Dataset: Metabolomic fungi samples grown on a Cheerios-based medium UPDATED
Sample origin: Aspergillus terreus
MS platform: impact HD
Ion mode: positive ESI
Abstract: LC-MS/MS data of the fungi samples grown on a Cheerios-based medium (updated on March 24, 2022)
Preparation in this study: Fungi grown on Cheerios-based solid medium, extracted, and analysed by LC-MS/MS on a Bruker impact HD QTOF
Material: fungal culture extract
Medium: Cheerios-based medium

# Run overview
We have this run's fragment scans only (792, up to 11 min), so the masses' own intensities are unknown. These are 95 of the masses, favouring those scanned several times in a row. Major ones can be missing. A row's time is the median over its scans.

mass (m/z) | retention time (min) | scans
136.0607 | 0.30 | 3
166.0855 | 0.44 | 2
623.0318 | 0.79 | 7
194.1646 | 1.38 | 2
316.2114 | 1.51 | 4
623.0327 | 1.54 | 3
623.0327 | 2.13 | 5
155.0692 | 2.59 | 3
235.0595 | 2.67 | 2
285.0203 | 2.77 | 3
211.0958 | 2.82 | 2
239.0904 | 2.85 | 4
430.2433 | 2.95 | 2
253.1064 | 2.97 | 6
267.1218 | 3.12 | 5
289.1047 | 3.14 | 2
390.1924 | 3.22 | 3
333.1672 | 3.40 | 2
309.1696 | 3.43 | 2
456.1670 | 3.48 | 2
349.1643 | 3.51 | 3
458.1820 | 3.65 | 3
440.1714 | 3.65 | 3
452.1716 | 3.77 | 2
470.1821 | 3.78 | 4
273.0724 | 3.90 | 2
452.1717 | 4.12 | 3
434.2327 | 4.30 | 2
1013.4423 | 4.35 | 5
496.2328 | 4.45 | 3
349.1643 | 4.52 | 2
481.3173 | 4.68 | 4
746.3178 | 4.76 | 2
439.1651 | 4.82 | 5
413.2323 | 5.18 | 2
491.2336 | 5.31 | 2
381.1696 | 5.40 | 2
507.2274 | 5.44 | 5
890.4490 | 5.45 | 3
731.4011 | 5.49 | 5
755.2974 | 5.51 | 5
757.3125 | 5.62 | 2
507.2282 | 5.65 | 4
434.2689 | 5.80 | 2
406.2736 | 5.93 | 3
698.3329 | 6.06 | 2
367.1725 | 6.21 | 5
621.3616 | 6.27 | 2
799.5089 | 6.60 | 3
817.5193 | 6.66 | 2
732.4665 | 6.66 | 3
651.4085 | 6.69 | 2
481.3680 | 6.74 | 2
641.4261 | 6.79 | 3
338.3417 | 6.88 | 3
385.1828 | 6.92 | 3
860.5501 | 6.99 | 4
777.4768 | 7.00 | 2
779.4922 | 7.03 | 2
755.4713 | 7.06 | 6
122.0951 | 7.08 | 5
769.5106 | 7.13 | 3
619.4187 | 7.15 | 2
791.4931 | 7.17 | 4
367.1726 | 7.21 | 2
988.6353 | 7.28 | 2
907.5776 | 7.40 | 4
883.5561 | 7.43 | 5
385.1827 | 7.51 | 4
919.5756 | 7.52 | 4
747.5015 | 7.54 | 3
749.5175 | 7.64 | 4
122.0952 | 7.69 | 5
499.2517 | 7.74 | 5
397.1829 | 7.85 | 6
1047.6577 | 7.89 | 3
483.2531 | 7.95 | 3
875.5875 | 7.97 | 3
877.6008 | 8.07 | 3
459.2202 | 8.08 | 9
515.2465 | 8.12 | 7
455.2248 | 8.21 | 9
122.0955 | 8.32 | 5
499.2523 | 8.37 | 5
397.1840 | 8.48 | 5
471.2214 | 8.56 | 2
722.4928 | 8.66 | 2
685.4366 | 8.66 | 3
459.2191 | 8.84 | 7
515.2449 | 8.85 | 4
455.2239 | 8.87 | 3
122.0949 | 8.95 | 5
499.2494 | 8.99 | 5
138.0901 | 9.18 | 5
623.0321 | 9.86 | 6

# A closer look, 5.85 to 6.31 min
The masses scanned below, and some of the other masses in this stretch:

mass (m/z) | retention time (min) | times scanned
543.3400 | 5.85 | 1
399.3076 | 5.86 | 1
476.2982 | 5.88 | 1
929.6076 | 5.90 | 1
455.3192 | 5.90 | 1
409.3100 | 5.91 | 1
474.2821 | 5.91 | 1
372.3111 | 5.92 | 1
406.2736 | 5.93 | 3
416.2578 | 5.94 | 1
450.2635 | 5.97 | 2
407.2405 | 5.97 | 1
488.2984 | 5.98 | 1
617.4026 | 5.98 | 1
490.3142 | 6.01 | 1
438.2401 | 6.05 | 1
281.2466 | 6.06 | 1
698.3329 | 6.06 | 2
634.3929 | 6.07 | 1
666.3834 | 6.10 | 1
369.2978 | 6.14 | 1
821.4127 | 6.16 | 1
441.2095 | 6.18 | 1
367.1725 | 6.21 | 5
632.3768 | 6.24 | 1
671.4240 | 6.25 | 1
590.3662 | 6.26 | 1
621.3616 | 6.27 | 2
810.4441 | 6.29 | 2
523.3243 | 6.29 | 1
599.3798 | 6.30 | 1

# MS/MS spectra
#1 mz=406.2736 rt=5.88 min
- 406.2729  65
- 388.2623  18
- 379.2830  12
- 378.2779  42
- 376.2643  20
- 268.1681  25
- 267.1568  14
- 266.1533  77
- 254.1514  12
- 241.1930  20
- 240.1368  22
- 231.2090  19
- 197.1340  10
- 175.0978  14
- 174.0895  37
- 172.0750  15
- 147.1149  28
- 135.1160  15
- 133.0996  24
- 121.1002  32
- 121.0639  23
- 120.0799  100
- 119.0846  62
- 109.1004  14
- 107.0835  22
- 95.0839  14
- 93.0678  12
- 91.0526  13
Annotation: Mass differences fit H2O to 388.2623, CO to 378.2779. Ranked ion formulas (unconfirmed): C27H36NO2+ 0.86. If C27H36NO2+: fragment formulas: 388.2623 C27H34NO+, 378.2779 C26H36NO+, 376.2643 C26H34NO+, 268.1681 C18H22NO+, 266.1533 C18H20NO+, 254.1514 C17H20NO+, 241.1930 C18H25+, 240.1368 C16H18NO+, 231.2090 C17H27+, 174.0895 C11H12NO+, 172.0750 C11H10NO+, 135.1160 C10H15+, 133.0996 C10H13+, 121.1002 C9H13+, 121.0639 C8H9O+, 120.0799 C8H10N+, 119.0846 C9H11+, 109.1004 C8H13+, 95.0839 C7H11+. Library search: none.

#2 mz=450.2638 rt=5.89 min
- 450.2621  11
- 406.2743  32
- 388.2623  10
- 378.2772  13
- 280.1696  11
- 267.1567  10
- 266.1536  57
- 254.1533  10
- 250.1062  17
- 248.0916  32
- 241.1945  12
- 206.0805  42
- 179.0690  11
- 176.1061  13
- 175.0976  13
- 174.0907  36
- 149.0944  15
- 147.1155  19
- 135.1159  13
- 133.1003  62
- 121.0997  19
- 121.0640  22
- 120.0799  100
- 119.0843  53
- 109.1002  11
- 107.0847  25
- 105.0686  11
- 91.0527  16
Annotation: Mass differences fit CO2 to 406.2743. Ranked ion formulas (unconfirmed): C28H36NO4+ 0.55. If right, neutral C28H35NO4, [M+H]+. If C28H36NO4+: assigned product ions: 406.2743 C27H36NO2+, 388.2623 C27H34NO+, 378.2772 C26H36NO+, 280.1696 C19H22NO+, 266.1536 C18H20NO+, 254.1533 C17H20NO+, 250.1062 C13H16NO4+, 248.0916 C13H14NO4+, 241.1945 C18H25+, 206.0805 C11H12NO3+, 179.0690 C10H11O3+, 176.1061 C11H14NO+, 174.0907 C11H12NO+, 149.0944 C10H13O+, 147.1155 C11H15+, 135.1159 C10H15+, 133.1003 C10H13+, 121.0997 C9H13+, 121.0640 C8H9O+, 120.0799 C8H10N+, 119.0843 C9H11+, 109.1002 C8H13+, 107.0847 C8H11+, 105.0686 C8H9+, 91.0527 C7H7+. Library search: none.

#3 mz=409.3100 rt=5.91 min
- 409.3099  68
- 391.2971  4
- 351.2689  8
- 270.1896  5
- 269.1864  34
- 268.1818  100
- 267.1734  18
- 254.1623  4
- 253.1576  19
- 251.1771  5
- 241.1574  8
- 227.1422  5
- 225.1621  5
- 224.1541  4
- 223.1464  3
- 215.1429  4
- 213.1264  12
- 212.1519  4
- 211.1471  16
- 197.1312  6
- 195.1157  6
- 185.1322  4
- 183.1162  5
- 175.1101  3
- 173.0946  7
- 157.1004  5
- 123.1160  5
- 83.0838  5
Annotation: [M+H]+ of C28H40O2; best candidate, uncertain: 25-hydroxyergosta-4,6,8(14),22-tetraen-3-one, CC(C=CC(C)C(C)(C)O)C1CCC2=C3C=CC4=CC(=O)CCC4(C)C3CCC21C. Likely class: Steroids and steroid derivatives.
Candidates for C28H40O2 [M+H]+, with the chance of each: 25-hydroxyergosta-4,6,8(14),22-tetraen-3-one, CC(C=CC(C)C(C)(C)O)C1CCC2=C3C=CC4=CC(=O)CCC4(C)C3CCC21C: 0.57; none of these: 0.43
Fragment ions: m/z 123.1160 C9H15+; m/z 157.1004 C12H13+; m/z 173.0946 C12H13O+; m/z 183.1162 C14H15+; m/z 195.1157 C15H15+; m/z 197.1312 C15H17+; m/z 211.1471 C16H19+; m/z 213.1264 C15H17O+; m/z 225.1621 C17H21+; m/z 227.1422 C16H19O+; m/z 241.1574 C17H21O+; m/z 251.1771 C19H23+; m/z 253.1576 C18H21O+; m/z 267.1734 C19H23O+; m/z 268.1818 C19H24O+•; m/z 351.2689 C25H35O+ (C3H6O lost); m/z 391.2971 C28H39O+ (H2O lost); m/z 409.3099 C28H41O2+ precursor

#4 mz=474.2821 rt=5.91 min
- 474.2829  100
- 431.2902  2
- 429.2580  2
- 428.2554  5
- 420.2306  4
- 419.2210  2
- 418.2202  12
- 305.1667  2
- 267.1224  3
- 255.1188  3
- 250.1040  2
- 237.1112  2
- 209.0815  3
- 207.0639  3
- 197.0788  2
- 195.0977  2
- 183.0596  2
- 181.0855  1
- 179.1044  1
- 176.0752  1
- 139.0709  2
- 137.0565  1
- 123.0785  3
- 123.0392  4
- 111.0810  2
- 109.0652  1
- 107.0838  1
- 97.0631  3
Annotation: Mass differences fit C4H8 to 418.2202. By mass alone: 111.0810 C7H11O+, 109.0652 C7H9O+. No formula scored well. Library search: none.

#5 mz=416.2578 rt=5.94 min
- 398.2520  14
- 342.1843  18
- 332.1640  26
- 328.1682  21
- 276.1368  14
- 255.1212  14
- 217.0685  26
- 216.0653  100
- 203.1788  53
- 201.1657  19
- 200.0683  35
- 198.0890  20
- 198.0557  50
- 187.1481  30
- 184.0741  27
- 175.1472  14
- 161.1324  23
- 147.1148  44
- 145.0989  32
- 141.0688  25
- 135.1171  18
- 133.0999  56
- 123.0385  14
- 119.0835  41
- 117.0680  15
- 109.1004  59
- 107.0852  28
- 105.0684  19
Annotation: By mass alone: 161.1324 C12H17+, 135.1171 C10H15+, 109.1004 C8H13+, 107.0852 C8H11+. No formula scored well. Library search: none.

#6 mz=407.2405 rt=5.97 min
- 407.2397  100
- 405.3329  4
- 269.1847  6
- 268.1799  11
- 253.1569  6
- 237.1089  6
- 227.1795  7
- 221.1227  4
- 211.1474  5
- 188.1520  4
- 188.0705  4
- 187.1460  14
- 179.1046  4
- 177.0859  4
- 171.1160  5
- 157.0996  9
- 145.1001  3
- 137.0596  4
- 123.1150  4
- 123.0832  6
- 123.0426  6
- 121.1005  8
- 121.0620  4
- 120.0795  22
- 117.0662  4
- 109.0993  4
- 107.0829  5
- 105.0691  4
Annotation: By mass alone: 171.1160 C13H15+, 121.1005 C9H13+, 105.0691 C8H9+. No formula scored well. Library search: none.

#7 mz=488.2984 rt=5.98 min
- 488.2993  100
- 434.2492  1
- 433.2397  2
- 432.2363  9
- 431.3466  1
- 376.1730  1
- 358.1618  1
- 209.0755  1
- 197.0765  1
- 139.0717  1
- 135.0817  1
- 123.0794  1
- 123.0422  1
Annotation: Best ion formula, uncertain: C26H43NNaO6+. A better scan would help confirm this.
Fragment ions: m/z 123.0422 C5H8NaO2+; m/z 123.0794 C8H11O+; m/z 139.0717 C6H12NaO2+; m/z 197.0765 C8H14NaO4+; m/z 358.1618 C18H25NNaO5+; m/z 376.1730 C18H27NNaO6+; m/z 432.2363 C22H35NNaO6+ (C4H8 lost); m/z 488.2993 C26H43NNaO6+ precursor

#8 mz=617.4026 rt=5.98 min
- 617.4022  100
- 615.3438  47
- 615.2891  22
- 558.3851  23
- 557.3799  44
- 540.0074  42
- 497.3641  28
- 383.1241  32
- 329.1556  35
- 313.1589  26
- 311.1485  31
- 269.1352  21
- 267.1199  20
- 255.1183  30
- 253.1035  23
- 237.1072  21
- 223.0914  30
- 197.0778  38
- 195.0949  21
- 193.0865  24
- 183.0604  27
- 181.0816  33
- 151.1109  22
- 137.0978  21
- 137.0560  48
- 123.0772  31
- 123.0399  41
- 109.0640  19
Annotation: C34H58NaO8+; most likely C34H58O8 as [M+Na]+. No structure assigned. Likely class: Prenol lipids. A better scan would help confirm this.
Fragment ions: m/z 109.0640 C7H9O+; m/z 123.0399 C5H8NaO2+; m/z 123.0772 C6H12NaO+; m/z 137.0560 C6H10NaO2+; m/z 151.1109 C10H15O+; m/z 181.0816 C8H14NaO3+; m/z 193.0865 C11H13O3+; m/z 197.0778 C8H14NaO4+; m/z 223.0914 C10H16NaO4+; m/z 237.1072 C11H18NaO4+; m/z 253.1035 C11H18NaO5+; m/z 255.1183 C11H20NaO5+; m/z 311.1485 C16H23O6+; m/z 497.3641 C32H49O4+; m/z 557.3799 C32H54NaO6+ (C2H4O2 lost); m/z 617.4022 C34H58NaO8+ precursor

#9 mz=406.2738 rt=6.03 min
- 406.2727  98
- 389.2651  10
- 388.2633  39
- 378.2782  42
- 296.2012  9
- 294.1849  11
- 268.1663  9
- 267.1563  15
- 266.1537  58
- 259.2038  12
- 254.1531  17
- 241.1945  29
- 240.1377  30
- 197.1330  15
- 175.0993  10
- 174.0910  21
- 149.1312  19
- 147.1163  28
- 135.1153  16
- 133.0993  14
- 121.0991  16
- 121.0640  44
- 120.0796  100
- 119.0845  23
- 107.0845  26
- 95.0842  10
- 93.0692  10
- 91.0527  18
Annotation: Level 4: C27H36NO2+.
Fragment ions: m/z 91.0527 C7H7+; m/z 93.0692 C7H9+; m/z 95.0842 C7H11+; m/z 107.0845 C8H11+; m/z 119.0845 C9H11+; m/z 120.0796 C8H10N+; m/z 121.0640 C8H9O+; m/z 135.1153 C10H15+; m/z 147.1163 C11H15+; m/z 149.1312 C11H17+; m/z 174.0910 C11H12NO+; m/z 197.1330 C15H17+; m/z 240.1377 C16H18NO+; m/z 241.1945 C18H25+; m/z 254.1531 C17H20NO+; m/z 259.2038 C18H27O+; m/z 266.1537 C18H20NO+; m/z 294.1849 C20H24NO+; m/z 296.2012 C20H26NO+; m/z 378.2782 C26H36NO+ (CO lost); m/z 388.2633 C27H34NO+ (H2O lost); m/z 406.2727 C27H36NO2+ precursor

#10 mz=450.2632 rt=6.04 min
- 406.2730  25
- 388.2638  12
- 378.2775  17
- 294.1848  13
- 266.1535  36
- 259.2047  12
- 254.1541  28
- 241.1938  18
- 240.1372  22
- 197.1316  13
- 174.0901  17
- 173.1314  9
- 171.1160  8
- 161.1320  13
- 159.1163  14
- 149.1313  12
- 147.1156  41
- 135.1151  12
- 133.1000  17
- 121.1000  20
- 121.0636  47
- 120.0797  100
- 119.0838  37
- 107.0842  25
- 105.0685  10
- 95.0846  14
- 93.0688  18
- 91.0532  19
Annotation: Mass differences fit CO2 to 406.2730. Ranked ion formulas (unconfirmed): C28H36NO4+ 0.57. If right, neutral C28H35NO4, [M+H]+. If C28H36NO4+: fragments: 406.2730 C27H36NO2+, 388.2638 C27H34NO+, 378.2775 C26H36NO+, 294.1848 C20H24NO+, 266.1535 C18H20NO+, 259.2047 C18H27O+, 254.1541 C17H20NO+, 241.1938 C18H25+, 240.1372 C16H18NO+, 197.1316 C15H17+, 174.0901 C11H12NO+, 173.1314 C13H17+, 171.1160 C13H15+, 161.1320 C12H17+, 159.1163 C12H15+, 149.1313 C11H17+, 147.1156 C11H15+, 135.1151 C10H15+, 133.1000 C10H13+, 121.1000 C9H13+, 121.0636 C8H9O+, 120.0797 C8H10N+, 119.0838 C9H11+, 107.0842 C8H11+, 105.0685 C8H9+, 95.0846 C7H11+, 93.0688 C7H9+, 91.0532 C7H7+. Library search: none.

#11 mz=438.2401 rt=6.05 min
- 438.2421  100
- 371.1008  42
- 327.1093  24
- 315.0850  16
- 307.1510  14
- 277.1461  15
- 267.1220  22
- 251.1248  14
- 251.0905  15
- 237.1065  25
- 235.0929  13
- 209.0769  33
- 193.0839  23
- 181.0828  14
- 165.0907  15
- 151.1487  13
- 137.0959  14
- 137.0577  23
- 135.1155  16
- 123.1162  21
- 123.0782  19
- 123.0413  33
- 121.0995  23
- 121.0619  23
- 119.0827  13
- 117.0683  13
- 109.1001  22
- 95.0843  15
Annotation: Best ion formula, uncertain: C30H32NO2+. A better scan would help confirm this. Some main peaks are unassigned, so the spectrum may be mixed.

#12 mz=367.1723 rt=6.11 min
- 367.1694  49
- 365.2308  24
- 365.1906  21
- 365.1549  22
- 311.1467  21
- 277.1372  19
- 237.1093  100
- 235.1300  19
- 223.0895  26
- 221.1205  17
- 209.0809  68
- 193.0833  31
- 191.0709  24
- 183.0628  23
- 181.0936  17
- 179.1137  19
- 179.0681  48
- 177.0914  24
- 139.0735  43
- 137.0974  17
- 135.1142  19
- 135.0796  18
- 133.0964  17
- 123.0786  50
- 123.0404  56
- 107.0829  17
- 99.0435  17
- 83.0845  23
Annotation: Best ion formula, uncertain: C19H27O7+. A better scan would help confirm this. Some main peaks are unassigned, so the spectrum may be mixed.

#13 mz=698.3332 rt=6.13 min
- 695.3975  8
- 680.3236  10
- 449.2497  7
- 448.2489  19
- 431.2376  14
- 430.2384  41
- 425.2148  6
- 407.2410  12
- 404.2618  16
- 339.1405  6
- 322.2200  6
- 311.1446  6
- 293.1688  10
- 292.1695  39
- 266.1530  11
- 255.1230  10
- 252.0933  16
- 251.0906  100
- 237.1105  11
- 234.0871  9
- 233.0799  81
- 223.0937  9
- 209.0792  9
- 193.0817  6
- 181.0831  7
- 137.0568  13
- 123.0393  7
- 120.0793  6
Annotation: No formula scored well. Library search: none.

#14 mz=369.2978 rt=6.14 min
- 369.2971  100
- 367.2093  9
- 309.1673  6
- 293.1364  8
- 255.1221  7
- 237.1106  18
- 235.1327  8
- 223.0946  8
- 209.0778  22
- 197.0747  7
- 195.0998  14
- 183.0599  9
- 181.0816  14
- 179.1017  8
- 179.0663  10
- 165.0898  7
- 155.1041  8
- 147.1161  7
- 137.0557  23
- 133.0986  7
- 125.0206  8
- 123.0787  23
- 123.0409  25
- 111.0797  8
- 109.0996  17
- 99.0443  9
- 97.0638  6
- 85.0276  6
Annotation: By mass alone: 147.1161 C11H15+, 99.0443 C5H7O2+, 85.0276 C4H5O2+. No formula scored well. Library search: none.

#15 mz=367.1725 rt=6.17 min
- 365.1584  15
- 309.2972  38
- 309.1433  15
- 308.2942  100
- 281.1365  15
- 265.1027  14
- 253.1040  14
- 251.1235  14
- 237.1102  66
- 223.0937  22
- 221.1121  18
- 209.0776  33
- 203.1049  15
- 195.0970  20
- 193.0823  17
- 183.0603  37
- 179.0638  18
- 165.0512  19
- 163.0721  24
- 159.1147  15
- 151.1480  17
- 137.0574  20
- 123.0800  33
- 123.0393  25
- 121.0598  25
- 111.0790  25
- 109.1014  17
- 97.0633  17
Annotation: Best ion formula, uncertain: C19H27O7+. A better scan would help confirm this. Some main peaks are unassigned, so the spectrum may be mixed.

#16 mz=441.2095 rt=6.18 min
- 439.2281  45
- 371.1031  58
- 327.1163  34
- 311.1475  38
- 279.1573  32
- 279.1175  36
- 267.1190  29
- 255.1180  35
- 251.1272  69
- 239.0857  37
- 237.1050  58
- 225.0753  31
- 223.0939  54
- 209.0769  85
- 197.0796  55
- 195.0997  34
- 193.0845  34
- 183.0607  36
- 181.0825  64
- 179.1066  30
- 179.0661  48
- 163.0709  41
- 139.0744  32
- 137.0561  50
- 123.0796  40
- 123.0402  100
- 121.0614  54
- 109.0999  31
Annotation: C20H34NaO9+; most likely C20H34O9 as [M+Na]+. No structure assigned. A better scan would help confirm this.
Fragment ions: m/z 109.0999 C8H13+; m/z 121.0614 C6H10NaO+; m/z 123.0402 C5H8NaO2+; m/z 123.0796 C8H11O+; m/z 137.0561 C6H10NaO2+; m/z 139.0744 C8H11O2+; m/z 179.0661 C8H12NaO3+; m/z 179.1066 C11H15O2+; m/z 181.0825 C8H14NaO3+; m/z 183.0607 C7H12NaO4+; m/z 193.0845 C11H13O3+; m/z 197.0796 C10H13O4+; m/z 209.0769 C9H14NaO4+; m/z 225.0753 C11H13O5+; m/z 251.1272 C14H19O4+; m/z 255.1180 C11H20NaO5+; m/z 267.1190 C12H20NaO5+; m/z 279.1175 C13H20NaO5+

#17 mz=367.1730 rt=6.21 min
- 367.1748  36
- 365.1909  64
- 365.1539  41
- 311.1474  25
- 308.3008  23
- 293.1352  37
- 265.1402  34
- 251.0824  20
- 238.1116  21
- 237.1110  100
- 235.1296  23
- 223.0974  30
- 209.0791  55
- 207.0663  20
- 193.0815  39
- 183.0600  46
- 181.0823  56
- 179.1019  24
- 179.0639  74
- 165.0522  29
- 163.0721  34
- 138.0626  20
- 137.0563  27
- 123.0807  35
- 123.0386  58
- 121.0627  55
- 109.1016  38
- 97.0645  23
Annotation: Best ion formula, uncertain: C19H27O7+. A better scan would help confirm this. Some main peaks are unassigned, so the spectrum may be mixed.

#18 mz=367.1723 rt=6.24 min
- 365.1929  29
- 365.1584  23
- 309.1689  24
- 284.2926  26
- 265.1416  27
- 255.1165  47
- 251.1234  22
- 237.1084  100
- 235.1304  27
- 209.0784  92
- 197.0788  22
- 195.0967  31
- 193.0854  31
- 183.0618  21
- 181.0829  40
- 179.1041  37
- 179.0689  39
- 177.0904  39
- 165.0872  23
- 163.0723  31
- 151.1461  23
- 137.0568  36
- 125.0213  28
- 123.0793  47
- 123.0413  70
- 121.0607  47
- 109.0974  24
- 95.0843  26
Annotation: Best ion formula, uncertain: C19H27O7+. A better scan would help confirm this. Some main peaks are unassigned, so the spectrum may be mixed.

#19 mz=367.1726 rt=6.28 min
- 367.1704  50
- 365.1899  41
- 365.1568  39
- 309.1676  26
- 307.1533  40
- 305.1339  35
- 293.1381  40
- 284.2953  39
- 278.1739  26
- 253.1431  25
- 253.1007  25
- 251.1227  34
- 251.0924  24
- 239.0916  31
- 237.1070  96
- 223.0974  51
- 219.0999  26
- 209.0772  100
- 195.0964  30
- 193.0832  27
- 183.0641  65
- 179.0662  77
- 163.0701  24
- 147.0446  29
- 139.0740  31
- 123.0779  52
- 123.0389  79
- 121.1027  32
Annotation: Best ion formula, uncertain: C19H27O7+. A better scan would help confirm this. Some main peaks are unassigned, so the spectrum may be mixed.

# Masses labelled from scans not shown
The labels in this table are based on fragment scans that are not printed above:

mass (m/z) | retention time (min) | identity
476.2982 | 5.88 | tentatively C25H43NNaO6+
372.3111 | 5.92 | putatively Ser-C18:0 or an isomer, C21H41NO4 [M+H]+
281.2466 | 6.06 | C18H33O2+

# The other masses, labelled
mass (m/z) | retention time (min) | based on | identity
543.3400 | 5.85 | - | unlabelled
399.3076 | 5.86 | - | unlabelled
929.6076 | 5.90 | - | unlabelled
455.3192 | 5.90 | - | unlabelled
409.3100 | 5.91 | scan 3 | tentatively 25-hydroxyergosta-4,6,8(14),22-tetraen-3-one, C28H40O2 [M+H]+
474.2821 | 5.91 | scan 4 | unlabelled
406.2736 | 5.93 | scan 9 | C27H36NO2+
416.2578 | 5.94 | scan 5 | unlabelled
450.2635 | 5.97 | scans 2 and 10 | unlabelled
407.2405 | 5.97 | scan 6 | unlabelled
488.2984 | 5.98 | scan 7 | tentatively C26H43NNaO6+
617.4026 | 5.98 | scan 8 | probably C34H58O8 [M+Na]+
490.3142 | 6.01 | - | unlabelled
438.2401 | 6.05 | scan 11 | tentatively C30H32NO2+ (the spectrum may be mixed)
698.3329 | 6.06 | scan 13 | unlabelled
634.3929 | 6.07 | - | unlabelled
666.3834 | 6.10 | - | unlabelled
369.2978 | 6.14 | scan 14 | unlabelled
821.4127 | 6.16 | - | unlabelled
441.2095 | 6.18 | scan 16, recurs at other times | probably C20H34O9 [M+Na]+ (perhaps background, or a peak's tail)
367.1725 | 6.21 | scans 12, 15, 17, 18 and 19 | tentatively C19H27O7+ (the spectrum may be mixed)
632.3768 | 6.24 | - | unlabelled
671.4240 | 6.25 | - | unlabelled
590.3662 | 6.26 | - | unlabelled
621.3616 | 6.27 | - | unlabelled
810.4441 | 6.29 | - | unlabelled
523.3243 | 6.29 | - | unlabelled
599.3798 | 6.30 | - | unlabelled